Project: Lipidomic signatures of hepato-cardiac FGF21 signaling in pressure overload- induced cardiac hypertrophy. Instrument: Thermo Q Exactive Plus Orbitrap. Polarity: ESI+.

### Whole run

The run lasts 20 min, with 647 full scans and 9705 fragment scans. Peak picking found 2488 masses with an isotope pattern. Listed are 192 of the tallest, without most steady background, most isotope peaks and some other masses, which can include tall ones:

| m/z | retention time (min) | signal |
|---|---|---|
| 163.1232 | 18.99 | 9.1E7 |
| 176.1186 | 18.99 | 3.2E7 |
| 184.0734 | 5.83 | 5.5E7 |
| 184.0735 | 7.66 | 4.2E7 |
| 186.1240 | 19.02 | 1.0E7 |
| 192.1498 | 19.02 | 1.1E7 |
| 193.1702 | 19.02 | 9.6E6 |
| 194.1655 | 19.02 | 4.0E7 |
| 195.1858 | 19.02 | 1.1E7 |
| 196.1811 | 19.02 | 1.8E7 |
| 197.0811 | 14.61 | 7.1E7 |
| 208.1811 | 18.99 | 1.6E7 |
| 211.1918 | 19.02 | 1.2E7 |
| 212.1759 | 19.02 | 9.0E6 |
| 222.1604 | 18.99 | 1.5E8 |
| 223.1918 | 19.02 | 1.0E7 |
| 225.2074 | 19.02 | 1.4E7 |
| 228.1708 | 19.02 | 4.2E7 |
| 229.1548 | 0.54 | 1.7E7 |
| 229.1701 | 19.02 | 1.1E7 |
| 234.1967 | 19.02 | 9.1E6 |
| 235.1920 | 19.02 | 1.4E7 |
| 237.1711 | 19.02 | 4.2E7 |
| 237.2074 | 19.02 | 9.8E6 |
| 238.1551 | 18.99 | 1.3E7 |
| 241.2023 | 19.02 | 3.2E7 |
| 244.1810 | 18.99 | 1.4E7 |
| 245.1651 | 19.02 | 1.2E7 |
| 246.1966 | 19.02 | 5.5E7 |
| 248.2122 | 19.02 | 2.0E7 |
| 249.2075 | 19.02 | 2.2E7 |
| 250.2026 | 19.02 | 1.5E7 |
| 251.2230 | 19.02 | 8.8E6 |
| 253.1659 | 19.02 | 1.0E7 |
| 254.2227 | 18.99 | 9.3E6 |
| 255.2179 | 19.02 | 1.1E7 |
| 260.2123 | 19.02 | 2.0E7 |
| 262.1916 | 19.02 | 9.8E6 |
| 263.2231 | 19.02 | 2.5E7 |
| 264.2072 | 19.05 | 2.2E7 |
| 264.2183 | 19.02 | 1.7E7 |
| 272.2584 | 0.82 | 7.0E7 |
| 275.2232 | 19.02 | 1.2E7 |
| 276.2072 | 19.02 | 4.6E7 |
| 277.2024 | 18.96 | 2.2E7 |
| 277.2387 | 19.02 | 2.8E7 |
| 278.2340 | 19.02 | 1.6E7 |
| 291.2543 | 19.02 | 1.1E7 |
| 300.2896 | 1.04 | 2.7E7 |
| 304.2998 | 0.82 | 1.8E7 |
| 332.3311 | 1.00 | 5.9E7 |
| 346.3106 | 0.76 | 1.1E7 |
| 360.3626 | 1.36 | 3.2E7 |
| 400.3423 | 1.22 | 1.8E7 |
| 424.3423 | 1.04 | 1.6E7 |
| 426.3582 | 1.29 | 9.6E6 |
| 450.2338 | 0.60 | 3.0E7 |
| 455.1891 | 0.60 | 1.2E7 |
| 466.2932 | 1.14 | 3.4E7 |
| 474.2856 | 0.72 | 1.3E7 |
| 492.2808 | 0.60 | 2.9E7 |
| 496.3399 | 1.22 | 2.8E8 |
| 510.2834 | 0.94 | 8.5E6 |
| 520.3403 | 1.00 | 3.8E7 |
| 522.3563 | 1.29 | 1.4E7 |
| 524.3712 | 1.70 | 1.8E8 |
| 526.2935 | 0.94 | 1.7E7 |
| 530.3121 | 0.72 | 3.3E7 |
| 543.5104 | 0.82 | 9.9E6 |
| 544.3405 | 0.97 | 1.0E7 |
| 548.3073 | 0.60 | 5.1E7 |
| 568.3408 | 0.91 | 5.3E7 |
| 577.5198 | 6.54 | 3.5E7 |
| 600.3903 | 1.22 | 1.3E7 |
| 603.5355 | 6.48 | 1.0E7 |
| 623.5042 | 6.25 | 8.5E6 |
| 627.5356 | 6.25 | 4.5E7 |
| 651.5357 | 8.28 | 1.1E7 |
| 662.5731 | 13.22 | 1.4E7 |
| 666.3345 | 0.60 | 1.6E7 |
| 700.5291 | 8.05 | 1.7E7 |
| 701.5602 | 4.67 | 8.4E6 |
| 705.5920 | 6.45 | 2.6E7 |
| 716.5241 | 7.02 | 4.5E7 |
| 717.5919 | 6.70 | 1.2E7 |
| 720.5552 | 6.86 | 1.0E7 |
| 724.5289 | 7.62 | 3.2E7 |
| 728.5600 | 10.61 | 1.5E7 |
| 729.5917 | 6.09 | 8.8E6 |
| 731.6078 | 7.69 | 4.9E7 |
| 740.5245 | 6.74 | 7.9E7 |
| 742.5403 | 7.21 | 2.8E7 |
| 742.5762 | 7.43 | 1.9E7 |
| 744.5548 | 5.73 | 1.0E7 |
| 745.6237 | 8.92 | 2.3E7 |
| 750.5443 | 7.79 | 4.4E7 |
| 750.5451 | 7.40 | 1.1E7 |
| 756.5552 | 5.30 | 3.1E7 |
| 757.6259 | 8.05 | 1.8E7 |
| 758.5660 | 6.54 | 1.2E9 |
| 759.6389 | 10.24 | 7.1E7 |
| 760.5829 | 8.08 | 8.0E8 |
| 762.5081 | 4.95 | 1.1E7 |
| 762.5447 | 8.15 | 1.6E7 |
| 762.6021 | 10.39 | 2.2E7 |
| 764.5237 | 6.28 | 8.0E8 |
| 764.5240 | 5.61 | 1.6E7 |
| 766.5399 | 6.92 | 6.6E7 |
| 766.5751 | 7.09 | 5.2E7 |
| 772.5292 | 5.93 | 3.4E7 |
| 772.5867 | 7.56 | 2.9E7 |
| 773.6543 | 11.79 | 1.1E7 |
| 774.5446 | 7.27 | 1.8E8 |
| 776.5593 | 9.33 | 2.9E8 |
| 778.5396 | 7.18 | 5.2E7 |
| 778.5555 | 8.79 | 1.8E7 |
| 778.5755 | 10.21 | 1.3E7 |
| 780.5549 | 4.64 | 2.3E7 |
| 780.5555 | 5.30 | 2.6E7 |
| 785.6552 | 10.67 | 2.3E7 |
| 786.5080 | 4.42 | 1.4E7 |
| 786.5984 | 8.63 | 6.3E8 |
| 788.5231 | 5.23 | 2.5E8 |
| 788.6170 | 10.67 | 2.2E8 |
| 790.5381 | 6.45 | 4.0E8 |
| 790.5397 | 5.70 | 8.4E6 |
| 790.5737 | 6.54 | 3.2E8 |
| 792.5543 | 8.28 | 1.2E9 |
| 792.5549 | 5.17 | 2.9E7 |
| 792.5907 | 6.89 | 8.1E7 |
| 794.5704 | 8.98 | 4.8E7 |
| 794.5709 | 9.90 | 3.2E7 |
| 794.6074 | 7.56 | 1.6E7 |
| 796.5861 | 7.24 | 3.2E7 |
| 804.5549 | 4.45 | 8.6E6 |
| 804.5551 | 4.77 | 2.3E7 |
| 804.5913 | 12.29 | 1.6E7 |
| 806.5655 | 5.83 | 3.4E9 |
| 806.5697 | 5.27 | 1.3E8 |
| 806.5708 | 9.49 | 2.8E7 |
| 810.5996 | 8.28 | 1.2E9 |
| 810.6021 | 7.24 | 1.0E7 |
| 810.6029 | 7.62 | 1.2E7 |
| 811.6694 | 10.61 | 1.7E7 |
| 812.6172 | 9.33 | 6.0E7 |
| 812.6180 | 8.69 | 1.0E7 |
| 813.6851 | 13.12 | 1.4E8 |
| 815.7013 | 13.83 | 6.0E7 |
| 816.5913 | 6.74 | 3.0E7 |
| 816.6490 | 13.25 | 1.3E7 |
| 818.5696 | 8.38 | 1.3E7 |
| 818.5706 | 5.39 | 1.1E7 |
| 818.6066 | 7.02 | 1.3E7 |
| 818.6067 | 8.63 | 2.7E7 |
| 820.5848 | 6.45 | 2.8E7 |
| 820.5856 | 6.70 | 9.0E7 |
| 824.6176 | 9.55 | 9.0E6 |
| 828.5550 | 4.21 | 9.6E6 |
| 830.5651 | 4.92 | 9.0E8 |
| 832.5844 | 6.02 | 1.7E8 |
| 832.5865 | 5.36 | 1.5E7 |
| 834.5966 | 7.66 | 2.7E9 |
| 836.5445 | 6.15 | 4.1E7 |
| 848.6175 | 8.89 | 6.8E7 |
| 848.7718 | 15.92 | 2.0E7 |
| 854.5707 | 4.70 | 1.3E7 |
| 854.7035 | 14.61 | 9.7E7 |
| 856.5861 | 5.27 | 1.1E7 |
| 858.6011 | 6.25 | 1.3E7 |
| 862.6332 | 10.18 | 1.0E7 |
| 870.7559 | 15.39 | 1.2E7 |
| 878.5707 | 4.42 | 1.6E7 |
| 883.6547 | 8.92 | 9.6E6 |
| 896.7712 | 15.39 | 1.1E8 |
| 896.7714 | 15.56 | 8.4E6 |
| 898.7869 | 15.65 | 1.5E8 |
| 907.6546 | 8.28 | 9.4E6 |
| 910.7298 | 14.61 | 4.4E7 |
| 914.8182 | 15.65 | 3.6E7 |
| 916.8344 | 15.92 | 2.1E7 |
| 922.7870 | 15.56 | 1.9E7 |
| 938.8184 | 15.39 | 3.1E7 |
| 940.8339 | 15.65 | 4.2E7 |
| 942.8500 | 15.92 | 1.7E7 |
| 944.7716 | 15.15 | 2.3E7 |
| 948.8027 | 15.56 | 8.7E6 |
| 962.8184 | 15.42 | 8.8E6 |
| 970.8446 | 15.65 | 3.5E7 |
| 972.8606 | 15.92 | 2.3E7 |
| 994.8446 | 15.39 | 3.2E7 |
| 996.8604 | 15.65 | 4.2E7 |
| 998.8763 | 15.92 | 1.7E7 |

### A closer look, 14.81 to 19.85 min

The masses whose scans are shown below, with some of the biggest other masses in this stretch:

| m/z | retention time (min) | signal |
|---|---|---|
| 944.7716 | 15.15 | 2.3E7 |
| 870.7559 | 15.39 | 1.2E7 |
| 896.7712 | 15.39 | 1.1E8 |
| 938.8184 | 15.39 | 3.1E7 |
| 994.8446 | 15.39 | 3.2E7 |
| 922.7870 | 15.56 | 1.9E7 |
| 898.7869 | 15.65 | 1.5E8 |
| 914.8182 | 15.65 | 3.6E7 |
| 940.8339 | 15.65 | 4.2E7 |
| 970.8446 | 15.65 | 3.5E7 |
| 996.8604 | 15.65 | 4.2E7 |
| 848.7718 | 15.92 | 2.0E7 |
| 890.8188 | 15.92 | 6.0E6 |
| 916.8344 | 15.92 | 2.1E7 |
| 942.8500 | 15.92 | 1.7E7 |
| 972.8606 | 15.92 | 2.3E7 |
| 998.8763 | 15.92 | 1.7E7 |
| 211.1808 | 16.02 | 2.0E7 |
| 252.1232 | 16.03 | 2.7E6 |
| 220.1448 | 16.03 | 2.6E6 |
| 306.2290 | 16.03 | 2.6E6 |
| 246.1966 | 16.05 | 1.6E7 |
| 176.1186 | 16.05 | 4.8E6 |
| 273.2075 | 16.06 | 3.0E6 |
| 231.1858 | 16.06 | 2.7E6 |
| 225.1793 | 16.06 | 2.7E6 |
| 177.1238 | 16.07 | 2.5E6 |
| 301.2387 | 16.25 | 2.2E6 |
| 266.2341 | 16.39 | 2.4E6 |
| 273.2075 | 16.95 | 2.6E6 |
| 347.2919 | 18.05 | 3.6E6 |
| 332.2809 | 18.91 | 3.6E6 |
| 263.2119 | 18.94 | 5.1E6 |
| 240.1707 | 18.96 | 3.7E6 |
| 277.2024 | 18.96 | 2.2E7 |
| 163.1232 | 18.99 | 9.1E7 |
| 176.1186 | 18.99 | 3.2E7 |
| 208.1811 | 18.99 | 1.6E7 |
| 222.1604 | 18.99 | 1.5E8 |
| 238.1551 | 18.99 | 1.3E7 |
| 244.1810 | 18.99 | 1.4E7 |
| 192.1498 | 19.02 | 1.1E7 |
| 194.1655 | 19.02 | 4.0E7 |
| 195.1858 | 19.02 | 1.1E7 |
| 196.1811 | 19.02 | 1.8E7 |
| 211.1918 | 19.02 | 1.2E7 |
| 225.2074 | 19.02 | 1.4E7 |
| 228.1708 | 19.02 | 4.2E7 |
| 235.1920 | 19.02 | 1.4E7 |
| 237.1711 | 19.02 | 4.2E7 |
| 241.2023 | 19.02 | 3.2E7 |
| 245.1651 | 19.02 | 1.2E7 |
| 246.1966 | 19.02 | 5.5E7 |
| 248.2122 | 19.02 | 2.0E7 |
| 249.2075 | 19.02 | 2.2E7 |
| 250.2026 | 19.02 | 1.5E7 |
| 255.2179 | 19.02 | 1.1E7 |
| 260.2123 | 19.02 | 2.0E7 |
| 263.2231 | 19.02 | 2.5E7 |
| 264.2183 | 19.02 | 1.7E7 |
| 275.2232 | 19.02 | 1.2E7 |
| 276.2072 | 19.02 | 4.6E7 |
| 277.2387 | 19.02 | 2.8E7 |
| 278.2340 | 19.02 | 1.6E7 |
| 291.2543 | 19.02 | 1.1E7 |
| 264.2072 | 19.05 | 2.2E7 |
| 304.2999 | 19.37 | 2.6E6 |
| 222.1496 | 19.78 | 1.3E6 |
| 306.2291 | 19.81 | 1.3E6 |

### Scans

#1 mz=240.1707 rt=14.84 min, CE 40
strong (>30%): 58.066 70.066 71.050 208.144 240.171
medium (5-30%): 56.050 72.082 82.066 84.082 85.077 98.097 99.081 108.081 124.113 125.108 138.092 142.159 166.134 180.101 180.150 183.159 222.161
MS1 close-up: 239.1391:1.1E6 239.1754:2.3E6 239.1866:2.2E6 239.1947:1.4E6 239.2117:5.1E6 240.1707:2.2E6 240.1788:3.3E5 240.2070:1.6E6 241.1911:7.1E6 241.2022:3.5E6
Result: Ion formula probably C12H22N3O2+. This ion alone may not settle the call. (p = 0.90) The spectrum may be mixed.
Peak formulas, by exact mass: 240.171 = precursor; 222.161 = C12H20N3O+ (loss of H2O); 180.150 = C10H18N3+ (loss of C2H4O2); 142.159 = C9H20N+ (loss of C3H2N2O2); 138.092 = C8H12NO+; 125.108 = C7H13N2+; 124.113 = C8H14N+; 108.081 = C7H10N+; 99.081 = C6H11O+; 98.097 = C6H12N+; 85.077 = C4H9N2+; 84.082 = C5H10N+; 82.066 = C5H8N+; 72.082 = C4H10N+; 71.050 = C4H7O+; 70.066 = C4H8N+; 58.066 = C3H8N+; 56.050 = C3H6N+

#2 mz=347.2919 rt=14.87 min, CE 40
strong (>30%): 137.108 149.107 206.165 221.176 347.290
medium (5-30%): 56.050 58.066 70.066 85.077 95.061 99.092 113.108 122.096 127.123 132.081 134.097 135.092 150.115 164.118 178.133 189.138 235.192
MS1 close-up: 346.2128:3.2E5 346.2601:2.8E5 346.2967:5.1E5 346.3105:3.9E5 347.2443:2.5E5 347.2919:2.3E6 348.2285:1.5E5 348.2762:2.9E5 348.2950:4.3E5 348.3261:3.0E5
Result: By mass alone: 137.108 C8H13N2+, 127.123 C7H15N2+, 113.108 C6H13N2+, 99.092 C5H11N2+, 95.061 C5H7N2+, 85.077 C4H9N2+, 70.066 C4H8N+. No formula scored well. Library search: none.

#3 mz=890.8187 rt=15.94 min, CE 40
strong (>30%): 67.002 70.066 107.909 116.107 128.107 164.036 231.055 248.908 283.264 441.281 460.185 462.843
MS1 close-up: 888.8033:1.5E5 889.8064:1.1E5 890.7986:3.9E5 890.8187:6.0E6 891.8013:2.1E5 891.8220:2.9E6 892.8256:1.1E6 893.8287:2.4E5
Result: Ion formula probably C56H108NO6+.

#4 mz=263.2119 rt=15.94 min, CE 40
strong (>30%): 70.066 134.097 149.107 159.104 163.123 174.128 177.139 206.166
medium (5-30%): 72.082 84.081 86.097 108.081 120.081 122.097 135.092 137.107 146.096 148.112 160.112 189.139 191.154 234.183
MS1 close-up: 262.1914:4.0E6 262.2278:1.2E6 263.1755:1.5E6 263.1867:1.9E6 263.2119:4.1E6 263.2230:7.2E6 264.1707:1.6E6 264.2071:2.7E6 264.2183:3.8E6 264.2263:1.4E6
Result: By mass alone: 108.081 C7H10N+, 86.097 C5H12N+, 84.081 C5H10N+, 72.082 C4H10N+, 70.066 C4H8N+. No formula scored well. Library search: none. The spectrum may be mixed.

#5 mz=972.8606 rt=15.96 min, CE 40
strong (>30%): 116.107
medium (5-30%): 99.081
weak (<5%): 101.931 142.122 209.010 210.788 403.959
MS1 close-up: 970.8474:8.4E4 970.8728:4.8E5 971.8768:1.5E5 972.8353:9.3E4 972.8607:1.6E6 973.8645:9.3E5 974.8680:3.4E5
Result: By mass alone: 116.107 C6H14NO+, 99.081 C6H11O+. No formula scored well. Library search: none.

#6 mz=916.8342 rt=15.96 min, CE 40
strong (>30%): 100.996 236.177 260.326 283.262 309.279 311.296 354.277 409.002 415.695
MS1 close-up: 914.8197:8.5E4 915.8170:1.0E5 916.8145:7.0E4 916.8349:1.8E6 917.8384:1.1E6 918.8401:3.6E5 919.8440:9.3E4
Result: Ion formula probably C58H110NO6+.

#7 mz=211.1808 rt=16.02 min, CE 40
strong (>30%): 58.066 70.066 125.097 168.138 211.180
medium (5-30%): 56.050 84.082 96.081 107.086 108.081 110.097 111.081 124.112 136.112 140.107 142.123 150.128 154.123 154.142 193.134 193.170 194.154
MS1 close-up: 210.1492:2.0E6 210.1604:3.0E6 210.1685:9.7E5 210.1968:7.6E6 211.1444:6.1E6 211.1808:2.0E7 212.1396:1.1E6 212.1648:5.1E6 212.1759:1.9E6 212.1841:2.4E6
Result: C12H23N2O+; most likely C12H22N2O as [M+H]+. No structure assigned. (p = 0.75).
Peak formulas, by exact mass: 211.180 = precursor; 194.154 = C12H20NO+ (loss of NH3); 193.170 = C12H21N2+ (loss of H2O); 168.138 = C10H18NO+ (loss of C2H5N); 154.123 = C9H16NO+ (loss of C3H7N); 150.128 = C10H16N+ (loss of C2H7NO); 142.123 = C8H16NO+ (loss of C4H7N); 140.107 = C8H14NO+ (loss of C4H9N); 136.112 = C9H14N+ (loss of C3H9NO); 125.097 = C8H13O+ (loss of C4H10N2); 124.112 = C8H14N+ (loss of C4H9NO); 111.081 = C7H11O+; 110.097 = C7H12N+; 108.081 = C7H10N+; 107.086 = C8H11+; 96.081 = C6H10N+; 84.082 = C5H10N+; 70.066 = C4H8N+; 58.066 = C3H8N+; 56.050 = C3H6N+

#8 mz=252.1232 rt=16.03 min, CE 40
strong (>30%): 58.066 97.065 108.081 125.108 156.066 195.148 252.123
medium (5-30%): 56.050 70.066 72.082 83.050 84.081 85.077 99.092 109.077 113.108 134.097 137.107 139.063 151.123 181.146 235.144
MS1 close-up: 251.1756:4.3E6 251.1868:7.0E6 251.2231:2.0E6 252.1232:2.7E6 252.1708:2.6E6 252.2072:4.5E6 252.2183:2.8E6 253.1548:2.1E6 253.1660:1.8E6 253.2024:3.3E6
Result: Ion formula probably C13H18NO4+. The call may need more than this one scan. (p = 0.76) The spectrum may be mixed.
Peak formulas, by exact mass: 252.123 = precursor; 156.066 = C7H10NO3+ (loss of C6H8O); 139.063 = C7H9NO2+•; 108.081 = C7H10N+; 97.065 = C6H9O+; 84.081 = C5H10N+; 83.050 = C5H7O+; 72.082 = C4H10N+; 70.066 = C4H8N+; 58.066 = C3H8N+; 56.050 = C3H6N+

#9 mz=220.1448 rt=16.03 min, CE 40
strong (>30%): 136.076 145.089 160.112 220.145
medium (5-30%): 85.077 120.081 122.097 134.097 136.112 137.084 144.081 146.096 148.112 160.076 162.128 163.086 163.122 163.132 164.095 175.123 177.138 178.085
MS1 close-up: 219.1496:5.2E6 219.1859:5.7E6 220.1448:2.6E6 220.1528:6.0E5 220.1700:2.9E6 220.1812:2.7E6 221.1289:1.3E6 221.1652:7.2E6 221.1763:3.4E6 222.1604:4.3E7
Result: Ion formula probably C12H18N3O+. (p = 0.58) The spectrum may be mixed.
Peak formulas, by exact mass: 220.145 = precursor; 175.123 = C11H15N2+ (loss of CH3NO); 162.128 = C11H16N+ (loss of CH2N2O); 160.112 = C11H14N+ (loss of CH4N2O); 160.076 = C10H10NO+ (loss of C2H8N2); 148.112 = C10H14N+ (loss of C2H4N2O); 146.096 = C10H12N+ (loss of C2H6N2O); 145.089 = C10H11N+•; 144.081 = C10H10N+ (loss of C2H8N2O); 136.112 = C9H14N+ (loss of C3H4N2O); 136.076 = C8H10NO+ (loss of C4H8N2); 85.077 = C4H9N2+

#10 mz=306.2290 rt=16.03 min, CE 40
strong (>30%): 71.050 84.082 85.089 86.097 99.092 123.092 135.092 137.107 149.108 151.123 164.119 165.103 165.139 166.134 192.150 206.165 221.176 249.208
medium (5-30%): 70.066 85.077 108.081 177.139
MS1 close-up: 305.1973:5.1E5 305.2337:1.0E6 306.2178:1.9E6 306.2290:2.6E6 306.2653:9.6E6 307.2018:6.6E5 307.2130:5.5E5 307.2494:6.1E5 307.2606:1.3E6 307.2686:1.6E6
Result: By mass alone: 166.134 C9H16N3+, 165.139 C10H17N2+, 164.119 C9H14N3+, 151.123 C9H15N2+, 149.108 C9H13N2+, 137.107 C8H13N2+, 123.092 C7H11N2+, 99.092 C5H11N2+, 86.097 C5H12N+, 85.077 C4H9N2+, 84.082 C5H10N+, 71.050 C4H7O+, 70.066 C4H8N+. No formula scored well. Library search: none. The spectrum may be mixed.

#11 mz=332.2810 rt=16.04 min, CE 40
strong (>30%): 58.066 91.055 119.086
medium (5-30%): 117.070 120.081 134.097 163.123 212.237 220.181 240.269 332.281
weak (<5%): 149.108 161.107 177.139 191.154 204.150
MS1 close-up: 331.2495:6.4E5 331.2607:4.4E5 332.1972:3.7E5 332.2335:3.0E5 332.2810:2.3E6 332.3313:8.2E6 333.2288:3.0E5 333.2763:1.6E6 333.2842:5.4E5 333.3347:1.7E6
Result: By mass alone: 119.086 C9H11+, 117.070 C9H9+, 91.055 C7H7+. No formula scored well. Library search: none. The spectrum may be mixed.

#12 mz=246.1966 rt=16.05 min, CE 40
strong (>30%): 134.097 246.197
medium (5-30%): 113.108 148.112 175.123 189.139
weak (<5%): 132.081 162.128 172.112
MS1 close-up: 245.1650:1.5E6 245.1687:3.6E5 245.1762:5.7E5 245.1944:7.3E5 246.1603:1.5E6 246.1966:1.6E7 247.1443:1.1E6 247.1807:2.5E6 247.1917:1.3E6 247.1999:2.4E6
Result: Formula candidates: C15H24N3+, score 0.77. If C15H24N3+: assigned product ions: 189.139 C12H17N2+, 175.123 C11H15N2+, 148.112 C10H14N+, 113.108 C6H13N2+. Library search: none.

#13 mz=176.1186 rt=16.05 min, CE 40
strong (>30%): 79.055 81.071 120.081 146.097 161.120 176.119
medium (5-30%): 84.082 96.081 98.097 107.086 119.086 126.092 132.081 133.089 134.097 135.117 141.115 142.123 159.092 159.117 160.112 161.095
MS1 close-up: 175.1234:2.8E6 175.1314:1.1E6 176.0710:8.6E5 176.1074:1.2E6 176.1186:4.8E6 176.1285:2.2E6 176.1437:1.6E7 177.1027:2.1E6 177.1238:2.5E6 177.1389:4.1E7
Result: By mass alone: 146.097 C10H12N+, 135.117 C10H15+, 132.081 C9H10N+, 119.086 C9H11+, 107.086 C8H11+, 96.081 C6H10N+, 81.071 C6H9+, 79.055 C6H7+. No formula scored well. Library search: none. The spectrum may be mixed.

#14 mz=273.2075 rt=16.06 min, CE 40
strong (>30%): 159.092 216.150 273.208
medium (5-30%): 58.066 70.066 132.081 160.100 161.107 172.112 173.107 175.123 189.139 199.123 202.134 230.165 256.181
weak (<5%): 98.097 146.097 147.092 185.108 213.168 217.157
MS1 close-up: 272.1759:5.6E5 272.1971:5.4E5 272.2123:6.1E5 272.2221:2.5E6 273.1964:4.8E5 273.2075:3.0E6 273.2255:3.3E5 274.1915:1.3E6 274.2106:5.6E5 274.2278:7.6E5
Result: Precursor loses NH3 to 256.181. By mass alone: 146.097 C10H12N+, 132.081 C9H10N+, 98.097 C6H12N+, 70.066 C4H8N+. No formula scored well. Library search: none.

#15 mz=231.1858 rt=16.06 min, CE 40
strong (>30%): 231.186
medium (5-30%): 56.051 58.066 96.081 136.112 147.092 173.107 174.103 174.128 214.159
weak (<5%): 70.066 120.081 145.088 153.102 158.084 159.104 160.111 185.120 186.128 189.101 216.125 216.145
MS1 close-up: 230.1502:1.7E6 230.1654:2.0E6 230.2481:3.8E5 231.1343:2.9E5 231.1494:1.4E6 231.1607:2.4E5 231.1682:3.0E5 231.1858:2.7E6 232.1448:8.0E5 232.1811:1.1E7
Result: Precursor loses NH3 to 214.159. By mass alone: 136.112 C9H14N+, 96.081 C6H10N+, 70.066 C4H8N+. No formula scored well. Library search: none. The spectrum may be mixed.

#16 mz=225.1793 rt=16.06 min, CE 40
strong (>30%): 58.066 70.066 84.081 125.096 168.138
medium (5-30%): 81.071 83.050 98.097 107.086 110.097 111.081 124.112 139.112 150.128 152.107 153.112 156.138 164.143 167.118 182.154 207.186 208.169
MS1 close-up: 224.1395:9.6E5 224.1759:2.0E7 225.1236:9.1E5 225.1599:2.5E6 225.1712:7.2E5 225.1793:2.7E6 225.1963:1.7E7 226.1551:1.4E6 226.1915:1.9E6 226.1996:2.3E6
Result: No formula scored well. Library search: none. The spectrum may be mixed.

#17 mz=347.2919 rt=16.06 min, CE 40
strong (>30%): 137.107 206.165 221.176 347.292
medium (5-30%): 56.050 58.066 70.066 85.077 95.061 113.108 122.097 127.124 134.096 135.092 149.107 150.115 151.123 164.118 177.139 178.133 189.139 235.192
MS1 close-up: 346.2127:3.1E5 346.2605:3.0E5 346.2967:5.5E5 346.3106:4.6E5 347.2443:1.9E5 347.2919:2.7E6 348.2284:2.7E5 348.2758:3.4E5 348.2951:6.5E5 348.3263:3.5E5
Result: By mass alone: 137.107 C8H13N2+, 127.124 C7H15N2+, 113.108 C6H13N2+, 95.061 C5H7N2+, 85.077 C4H9N2+, 70.066 C4H8N+, 58.066 C3H8N+. No formula scored well. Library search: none.

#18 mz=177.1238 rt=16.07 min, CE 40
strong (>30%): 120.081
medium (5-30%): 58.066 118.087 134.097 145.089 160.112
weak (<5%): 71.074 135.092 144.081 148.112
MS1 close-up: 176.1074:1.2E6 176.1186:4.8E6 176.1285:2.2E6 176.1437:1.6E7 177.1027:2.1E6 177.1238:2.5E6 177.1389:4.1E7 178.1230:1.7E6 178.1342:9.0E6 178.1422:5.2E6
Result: By mass alone: 118.087 C5H12NO2+. No formula scored well. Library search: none. The spectrum may be mixed.

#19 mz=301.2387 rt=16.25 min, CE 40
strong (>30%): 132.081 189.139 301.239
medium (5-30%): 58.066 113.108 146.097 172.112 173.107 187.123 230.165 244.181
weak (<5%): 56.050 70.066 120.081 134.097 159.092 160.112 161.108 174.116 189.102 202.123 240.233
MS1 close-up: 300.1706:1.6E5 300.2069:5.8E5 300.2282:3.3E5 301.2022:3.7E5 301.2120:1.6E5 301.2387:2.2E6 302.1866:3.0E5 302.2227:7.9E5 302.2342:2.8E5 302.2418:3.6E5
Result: By mass alone: 146.097 C10H12N+, 132.081 C9H10N+, 113.108 C6H13N2+. No formula scored well. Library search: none.

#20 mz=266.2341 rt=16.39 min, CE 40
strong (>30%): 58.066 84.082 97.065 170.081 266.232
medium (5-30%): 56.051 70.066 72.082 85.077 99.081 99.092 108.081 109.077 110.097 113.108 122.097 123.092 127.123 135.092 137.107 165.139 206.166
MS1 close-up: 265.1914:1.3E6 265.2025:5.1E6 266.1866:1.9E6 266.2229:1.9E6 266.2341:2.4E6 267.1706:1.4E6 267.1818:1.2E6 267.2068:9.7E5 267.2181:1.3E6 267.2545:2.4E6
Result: By mass alone: 165.139 C10H17N2+, 127.123 C7H15N2+, 123.092 C7H11N2+, 113.108 C6H13N2+, 109.077 C6H9N2+, 99.092 C5H11N2+, 85.077 C4H9N2+. No formula scored well. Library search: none. The spectrum may be mixed.

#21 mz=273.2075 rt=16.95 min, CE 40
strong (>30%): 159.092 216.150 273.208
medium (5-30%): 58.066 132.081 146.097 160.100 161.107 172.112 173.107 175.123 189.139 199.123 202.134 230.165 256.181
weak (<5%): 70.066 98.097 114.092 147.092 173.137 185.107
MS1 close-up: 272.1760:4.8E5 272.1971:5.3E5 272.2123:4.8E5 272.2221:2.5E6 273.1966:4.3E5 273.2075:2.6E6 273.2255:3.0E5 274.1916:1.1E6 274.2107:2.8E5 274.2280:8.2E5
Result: Precursor loses NH3 to 256.181. By mass alone: 146.097 C10H12N+, 132.081 C9H10N+, 98.097 C6H12N+, 70.066 C4H8N+. No formula scored well. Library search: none.

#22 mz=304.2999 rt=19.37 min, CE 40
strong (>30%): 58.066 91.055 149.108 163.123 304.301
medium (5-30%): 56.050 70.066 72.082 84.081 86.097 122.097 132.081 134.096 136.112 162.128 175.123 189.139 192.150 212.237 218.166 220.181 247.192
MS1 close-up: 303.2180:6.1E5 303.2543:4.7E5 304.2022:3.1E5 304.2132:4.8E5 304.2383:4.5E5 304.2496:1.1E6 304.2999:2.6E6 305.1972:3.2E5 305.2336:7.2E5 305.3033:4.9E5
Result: Ion formula probably C21H38N+. (p = 0.56).
Peak formulas, by exact mass: 304.301 = precursor; 162.128 = C11H16N+; 136.112 = C9H14N+; 91.055 = C7H7+; 86.097 = C5H12N+; 84.081 = C5H10N+; 72.082 = C4H10N+; 70.066 = C4H8N+; 58.066 = C3H8N+; 56.050 = C3H6N+

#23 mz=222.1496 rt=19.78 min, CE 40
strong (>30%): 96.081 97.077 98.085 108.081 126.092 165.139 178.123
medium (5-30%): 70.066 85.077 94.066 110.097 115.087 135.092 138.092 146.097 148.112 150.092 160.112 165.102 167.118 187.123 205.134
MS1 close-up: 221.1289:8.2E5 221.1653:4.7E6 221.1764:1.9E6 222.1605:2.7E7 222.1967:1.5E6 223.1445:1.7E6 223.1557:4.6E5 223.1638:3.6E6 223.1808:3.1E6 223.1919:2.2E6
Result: Ion formula probably C13H20NO2+. The call may need more than this one scan. (p = 0.68) The spectrum may be mixed.
Peak formulas, by exact mass: 178.123 = C11H16NO+ (loss of C2H4O); 160.112 = C11H14N+ (loss of C2H6O2); 150.092 = C9H12NO+ (loss of C4H8O); 148.112 = C10H14N+ (loss of C3H6O2); 146.097 = C10H12N+ (loss of C3H8O2); 138.092 = C8H12NO+ (loss of C5H8O); 126.092 = C7H12NO+ (loss of C6H8O); 110.097 = C7H12N+; 108.081 = C7H10N+; 96.081 = C6H10N+; 94.066 = C6H8N+; 70.066 = C4H8N+

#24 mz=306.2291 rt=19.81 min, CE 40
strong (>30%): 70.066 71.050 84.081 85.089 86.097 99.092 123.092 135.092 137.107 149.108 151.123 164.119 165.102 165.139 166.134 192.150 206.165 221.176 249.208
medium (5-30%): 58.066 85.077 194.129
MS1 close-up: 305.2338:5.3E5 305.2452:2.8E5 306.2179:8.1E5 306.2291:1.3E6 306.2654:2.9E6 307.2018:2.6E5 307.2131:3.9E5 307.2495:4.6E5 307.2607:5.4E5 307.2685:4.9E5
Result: By mass alone: 165.139 C10H17N2+, 164.119 C9H14N3+, 149.108 C9H13N2+, 123.092 C7H11N2+, 99.092 C5H11N2+, 86.097 C5H12N+, 85.077 C4H9N2+, 84.081 C5H10N+, 71.050 C4H7O+, 70.066 C4H8N+. No formula scored well. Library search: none. The spectrum may be mixed.

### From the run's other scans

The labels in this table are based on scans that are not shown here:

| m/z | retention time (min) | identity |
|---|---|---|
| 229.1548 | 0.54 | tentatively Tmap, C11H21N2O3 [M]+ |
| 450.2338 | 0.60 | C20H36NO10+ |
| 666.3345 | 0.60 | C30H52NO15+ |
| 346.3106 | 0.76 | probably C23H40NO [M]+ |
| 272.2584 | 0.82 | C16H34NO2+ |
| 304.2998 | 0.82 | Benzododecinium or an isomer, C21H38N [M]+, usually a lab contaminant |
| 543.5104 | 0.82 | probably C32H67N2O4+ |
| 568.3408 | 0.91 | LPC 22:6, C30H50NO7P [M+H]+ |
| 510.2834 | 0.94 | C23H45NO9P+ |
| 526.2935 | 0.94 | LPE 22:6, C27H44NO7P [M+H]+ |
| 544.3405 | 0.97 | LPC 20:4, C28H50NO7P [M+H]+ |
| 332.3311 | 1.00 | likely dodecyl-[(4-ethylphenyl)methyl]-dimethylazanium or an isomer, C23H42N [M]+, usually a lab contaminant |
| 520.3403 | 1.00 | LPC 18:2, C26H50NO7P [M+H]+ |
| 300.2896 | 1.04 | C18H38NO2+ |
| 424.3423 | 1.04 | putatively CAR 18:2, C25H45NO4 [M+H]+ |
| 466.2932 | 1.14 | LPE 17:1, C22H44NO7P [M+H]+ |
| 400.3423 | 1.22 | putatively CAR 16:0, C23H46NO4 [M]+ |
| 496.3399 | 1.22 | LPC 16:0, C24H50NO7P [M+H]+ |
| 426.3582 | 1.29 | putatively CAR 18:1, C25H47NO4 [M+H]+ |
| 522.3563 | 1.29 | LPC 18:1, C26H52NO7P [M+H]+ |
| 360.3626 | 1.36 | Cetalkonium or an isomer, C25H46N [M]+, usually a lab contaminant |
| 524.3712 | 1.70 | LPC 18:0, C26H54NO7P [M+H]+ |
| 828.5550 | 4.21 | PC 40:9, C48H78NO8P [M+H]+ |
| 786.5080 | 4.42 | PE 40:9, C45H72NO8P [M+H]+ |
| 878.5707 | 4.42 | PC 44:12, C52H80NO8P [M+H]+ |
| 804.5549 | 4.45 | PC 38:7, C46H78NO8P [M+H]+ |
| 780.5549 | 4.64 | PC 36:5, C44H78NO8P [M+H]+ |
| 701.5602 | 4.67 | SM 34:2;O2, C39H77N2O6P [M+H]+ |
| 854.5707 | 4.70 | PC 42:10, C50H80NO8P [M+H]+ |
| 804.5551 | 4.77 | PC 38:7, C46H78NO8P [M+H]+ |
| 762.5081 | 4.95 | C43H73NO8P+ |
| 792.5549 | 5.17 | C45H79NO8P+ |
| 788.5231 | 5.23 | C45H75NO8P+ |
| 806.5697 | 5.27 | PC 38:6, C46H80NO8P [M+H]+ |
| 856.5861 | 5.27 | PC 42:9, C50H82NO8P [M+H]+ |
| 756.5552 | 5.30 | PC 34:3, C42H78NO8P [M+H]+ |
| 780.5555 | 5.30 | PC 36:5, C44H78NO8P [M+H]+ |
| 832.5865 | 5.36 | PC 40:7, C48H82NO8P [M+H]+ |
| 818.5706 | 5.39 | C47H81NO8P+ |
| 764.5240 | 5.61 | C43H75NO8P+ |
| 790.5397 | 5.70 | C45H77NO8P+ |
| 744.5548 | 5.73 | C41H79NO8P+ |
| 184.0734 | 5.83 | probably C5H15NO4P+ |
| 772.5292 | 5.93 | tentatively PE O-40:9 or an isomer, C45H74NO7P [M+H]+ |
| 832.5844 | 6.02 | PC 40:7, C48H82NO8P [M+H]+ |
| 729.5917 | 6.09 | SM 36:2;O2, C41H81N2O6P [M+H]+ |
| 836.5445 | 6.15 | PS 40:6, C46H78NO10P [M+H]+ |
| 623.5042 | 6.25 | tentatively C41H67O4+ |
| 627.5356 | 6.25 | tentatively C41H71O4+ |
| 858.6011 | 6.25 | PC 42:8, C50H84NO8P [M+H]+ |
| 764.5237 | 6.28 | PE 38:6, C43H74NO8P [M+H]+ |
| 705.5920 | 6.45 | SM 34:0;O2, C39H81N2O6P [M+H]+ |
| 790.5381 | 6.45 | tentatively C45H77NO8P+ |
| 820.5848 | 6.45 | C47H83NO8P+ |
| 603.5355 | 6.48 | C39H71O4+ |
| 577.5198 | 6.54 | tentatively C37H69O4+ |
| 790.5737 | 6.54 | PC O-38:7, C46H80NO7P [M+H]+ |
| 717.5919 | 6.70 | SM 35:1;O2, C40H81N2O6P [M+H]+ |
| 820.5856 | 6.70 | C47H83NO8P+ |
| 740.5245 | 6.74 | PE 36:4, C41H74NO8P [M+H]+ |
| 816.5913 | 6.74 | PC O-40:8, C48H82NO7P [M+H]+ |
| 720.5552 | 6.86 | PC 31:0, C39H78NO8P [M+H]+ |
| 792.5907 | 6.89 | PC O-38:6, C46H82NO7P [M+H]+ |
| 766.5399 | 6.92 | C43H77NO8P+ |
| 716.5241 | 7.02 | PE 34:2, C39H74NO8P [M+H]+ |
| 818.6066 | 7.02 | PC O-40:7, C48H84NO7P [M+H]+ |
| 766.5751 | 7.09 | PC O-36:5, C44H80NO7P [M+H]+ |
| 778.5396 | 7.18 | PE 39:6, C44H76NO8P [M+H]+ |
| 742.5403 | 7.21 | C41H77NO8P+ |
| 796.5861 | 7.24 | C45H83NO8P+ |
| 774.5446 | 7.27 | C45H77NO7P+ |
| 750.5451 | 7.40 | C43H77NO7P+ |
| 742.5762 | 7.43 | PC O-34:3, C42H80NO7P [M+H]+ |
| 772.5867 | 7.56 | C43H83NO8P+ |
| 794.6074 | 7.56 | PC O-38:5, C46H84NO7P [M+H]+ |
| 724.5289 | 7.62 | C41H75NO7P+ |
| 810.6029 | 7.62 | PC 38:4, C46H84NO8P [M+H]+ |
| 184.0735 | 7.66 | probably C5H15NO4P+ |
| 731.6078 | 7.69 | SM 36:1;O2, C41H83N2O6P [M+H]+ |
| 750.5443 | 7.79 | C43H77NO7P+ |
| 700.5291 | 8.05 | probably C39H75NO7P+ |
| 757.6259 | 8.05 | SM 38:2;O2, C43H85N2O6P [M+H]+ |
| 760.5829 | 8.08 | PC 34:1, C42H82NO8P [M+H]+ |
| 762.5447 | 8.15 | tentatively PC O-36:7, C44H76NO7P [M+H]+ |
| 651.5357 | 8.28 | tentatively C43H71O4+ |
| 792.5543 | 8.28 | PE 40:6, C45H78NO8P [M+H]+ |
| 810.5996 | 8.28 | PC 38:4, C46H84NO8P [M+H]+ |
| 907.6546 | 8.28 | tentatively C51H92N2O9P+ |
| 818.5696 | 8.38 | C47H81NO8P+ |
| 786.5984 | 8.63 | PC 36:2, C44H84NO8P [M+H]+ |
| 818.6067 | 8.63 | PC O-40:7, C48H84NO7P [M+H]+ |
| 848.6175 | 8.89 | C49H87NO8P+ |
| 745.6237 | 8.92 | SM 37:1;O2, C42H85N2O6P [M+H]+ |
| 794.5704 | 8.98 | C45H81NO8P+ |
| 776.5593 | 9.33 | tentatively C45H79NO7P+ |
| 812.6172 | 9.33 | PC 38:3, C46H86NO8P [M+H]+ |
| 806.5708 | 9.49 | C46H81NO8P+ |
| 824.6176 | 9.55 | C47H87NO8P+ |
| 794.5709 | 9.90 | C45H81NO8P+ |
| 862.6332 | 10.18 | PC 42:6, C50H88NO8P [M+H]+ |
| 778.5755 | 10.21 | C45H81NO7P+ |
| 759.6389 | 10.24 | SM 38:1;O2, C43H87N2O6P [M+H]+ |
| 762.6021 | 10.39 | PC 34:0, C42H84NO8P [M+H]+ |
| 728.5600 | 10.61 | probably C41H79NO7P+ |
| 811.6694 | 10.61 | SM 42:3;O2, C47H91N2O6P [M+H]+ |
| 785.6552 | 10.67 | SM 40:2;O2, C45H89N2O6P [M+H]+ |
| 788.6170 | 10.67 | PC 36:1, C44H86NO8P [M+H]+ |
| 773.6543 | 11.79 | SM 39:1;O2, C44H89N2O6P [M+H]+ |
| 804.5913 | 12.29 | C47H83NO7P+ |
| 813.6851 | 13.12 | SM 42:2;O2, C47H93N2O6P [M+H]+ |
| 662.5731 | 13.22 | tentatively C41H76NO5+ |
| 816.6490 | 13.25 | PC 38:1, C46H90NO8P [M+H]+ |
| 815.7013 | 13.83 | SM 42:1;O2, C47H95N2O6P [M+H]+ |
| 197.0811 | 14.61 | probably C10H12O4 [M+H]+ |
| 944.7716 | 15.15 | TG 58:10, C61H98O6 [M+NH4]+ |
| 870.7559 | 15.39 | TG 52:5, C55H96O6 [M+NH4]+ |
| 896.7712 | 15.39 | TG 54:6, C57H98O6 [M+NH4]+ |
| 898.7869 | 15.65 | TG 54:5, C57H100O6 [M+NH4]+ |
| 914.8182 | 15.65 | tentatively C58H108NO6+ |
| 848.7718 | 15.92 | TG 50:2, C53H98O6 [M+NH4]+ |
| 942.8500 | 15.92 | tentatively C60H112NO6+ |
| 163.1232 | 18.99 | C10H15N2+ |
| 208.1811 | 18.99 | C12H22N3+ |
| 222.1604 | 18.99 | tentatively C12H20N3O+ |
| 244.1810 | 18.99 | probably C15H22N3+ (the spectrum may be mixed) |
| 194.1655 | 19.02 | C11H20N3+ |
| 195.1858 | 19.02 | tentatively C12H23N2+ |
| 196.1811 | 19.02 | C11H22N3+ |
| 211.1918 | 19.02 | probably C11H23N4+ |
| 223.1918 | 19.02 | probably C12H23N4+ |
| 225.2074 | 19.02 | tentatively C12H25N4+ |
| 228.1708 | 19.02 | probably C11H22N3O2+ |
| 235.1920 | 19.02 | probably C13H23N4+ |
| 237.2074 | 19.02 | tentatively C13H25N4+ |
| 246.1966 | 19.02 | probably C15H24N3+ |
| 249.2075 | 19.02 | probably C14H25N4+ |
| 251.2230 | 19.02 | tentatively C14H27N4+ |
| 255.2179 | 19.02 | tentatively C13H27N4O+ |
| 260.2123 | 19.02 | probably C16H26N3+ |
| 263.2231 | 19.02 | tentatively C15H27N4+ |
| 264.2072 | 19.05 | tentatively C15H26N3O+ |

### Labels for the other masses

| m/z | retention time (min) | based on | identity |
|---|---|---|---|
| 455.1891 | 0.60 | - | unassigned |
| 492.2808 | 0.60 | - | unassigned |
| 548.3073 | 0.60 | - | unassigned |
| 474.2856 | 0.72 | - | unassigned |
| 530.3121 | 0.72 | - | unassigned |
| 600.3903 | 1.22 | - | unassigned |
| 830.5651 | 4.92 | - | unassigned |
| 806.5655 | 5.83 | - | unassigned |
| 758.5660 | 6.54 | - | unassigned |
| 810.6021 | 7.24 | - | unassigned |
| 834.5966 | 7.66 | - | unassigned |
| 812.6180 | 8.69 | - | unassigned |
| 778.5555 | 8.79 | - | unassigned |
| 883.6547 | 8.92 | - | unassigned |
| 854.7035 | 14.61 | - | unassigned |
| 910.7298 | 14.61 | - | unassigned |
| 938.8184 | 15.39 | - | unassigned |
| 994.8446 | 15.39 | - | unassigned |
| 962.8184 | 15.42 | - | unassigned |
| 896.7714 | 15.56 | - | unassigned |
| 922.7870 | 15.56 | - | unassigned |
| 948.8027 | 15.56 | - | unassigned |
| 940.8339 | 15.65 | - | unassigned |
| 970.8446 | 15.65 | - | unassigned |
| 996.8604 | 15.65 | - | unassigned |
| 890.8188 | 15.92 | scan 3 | tentatively C56H108NO6+ |
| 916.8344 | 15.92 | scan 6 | tentatively C58H110NO6+ |
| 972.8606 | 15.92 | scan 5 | unassigned |
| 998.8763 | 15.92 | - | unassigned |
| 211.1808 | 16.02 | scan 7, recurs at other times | probably C12H22N2O [M+H]+ (perhaps background, or a peak's tail) |
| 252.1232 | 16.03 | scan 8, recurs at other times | tentatively C13H18NO4+ (the spectrum may be mixed) (perhaps background, or a peak's tail) |
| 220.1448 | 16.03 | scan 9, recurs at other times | tentatively C12H18N3O+ (the spectrum may be mixed) (perhaps background, or a peak's tail) |
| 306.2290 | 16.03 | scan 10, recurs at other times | unassigned (perhaps background, or a peak's tail) |
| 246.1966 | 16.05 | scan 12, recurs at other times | unassigned (perhaps background, or a peak's tail) |
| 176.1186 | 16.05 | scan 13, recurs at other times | unassigned (perhaps background, or a peak's tail) |
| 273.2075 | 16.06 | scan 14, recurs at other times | unassigned (perhaps background, or a peak's tail) |
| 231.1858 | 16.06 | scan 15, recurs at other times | unassigned (perhaps background, or a peak's tail) |
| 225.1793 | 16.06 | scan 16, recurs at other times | unassigned (perhaps background, or a peak's tail) |
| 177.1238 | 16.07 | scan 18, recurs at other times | unassigned (perhaps background, or a peak's tail) |
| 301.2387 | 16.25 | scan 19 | unassigned |
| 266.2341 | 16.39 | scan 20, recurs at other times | unassigned (perhaps background, or a peak's tail) |
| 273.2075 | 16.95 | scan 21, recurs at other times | unassigned (perhaps background, or a peak's tail) |
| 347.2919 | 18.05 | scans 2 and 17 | unassigned |
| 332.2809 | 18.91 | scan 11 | unassigned |
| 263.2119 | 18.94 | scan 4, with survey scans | probably an isotope peak of 260.2123 |
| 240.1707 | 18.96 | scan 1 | tentatively C12H22N3O2+ (the spectrum may be mixed) |
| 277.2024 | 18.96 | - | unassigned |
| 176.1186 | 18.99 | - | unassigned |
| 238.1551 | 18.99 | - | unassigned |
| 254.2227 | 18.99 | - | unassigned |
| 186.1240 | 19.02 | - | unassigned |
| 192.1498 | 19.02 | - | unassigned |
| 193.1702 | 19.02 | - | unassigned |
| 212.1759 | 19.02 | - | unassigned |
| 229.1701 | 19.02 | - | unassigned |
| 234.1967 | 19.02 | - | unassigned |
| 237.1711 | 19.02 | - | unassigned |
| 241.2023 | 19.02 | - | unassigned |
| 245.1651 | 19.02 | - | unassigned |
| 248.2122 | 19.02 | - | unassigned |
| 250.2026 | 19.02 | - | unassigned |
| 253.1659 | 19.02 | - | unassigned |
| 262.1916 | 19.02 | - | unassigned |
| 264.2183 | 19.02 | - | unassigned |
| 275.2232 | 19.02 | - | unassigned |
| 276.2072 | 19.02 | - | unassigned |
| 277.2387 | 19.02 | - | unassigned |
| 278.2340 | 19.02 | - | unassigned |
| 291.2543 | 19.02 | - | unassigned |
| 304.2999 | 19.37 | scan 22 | tentatively C21H38N+ |
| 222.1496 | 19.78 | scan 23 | tentatively C13H20NO2+ (the spectrum may be mixed) |
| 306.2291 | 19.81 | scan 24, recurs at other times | unassigned (perhaps background, or a peak's tail) |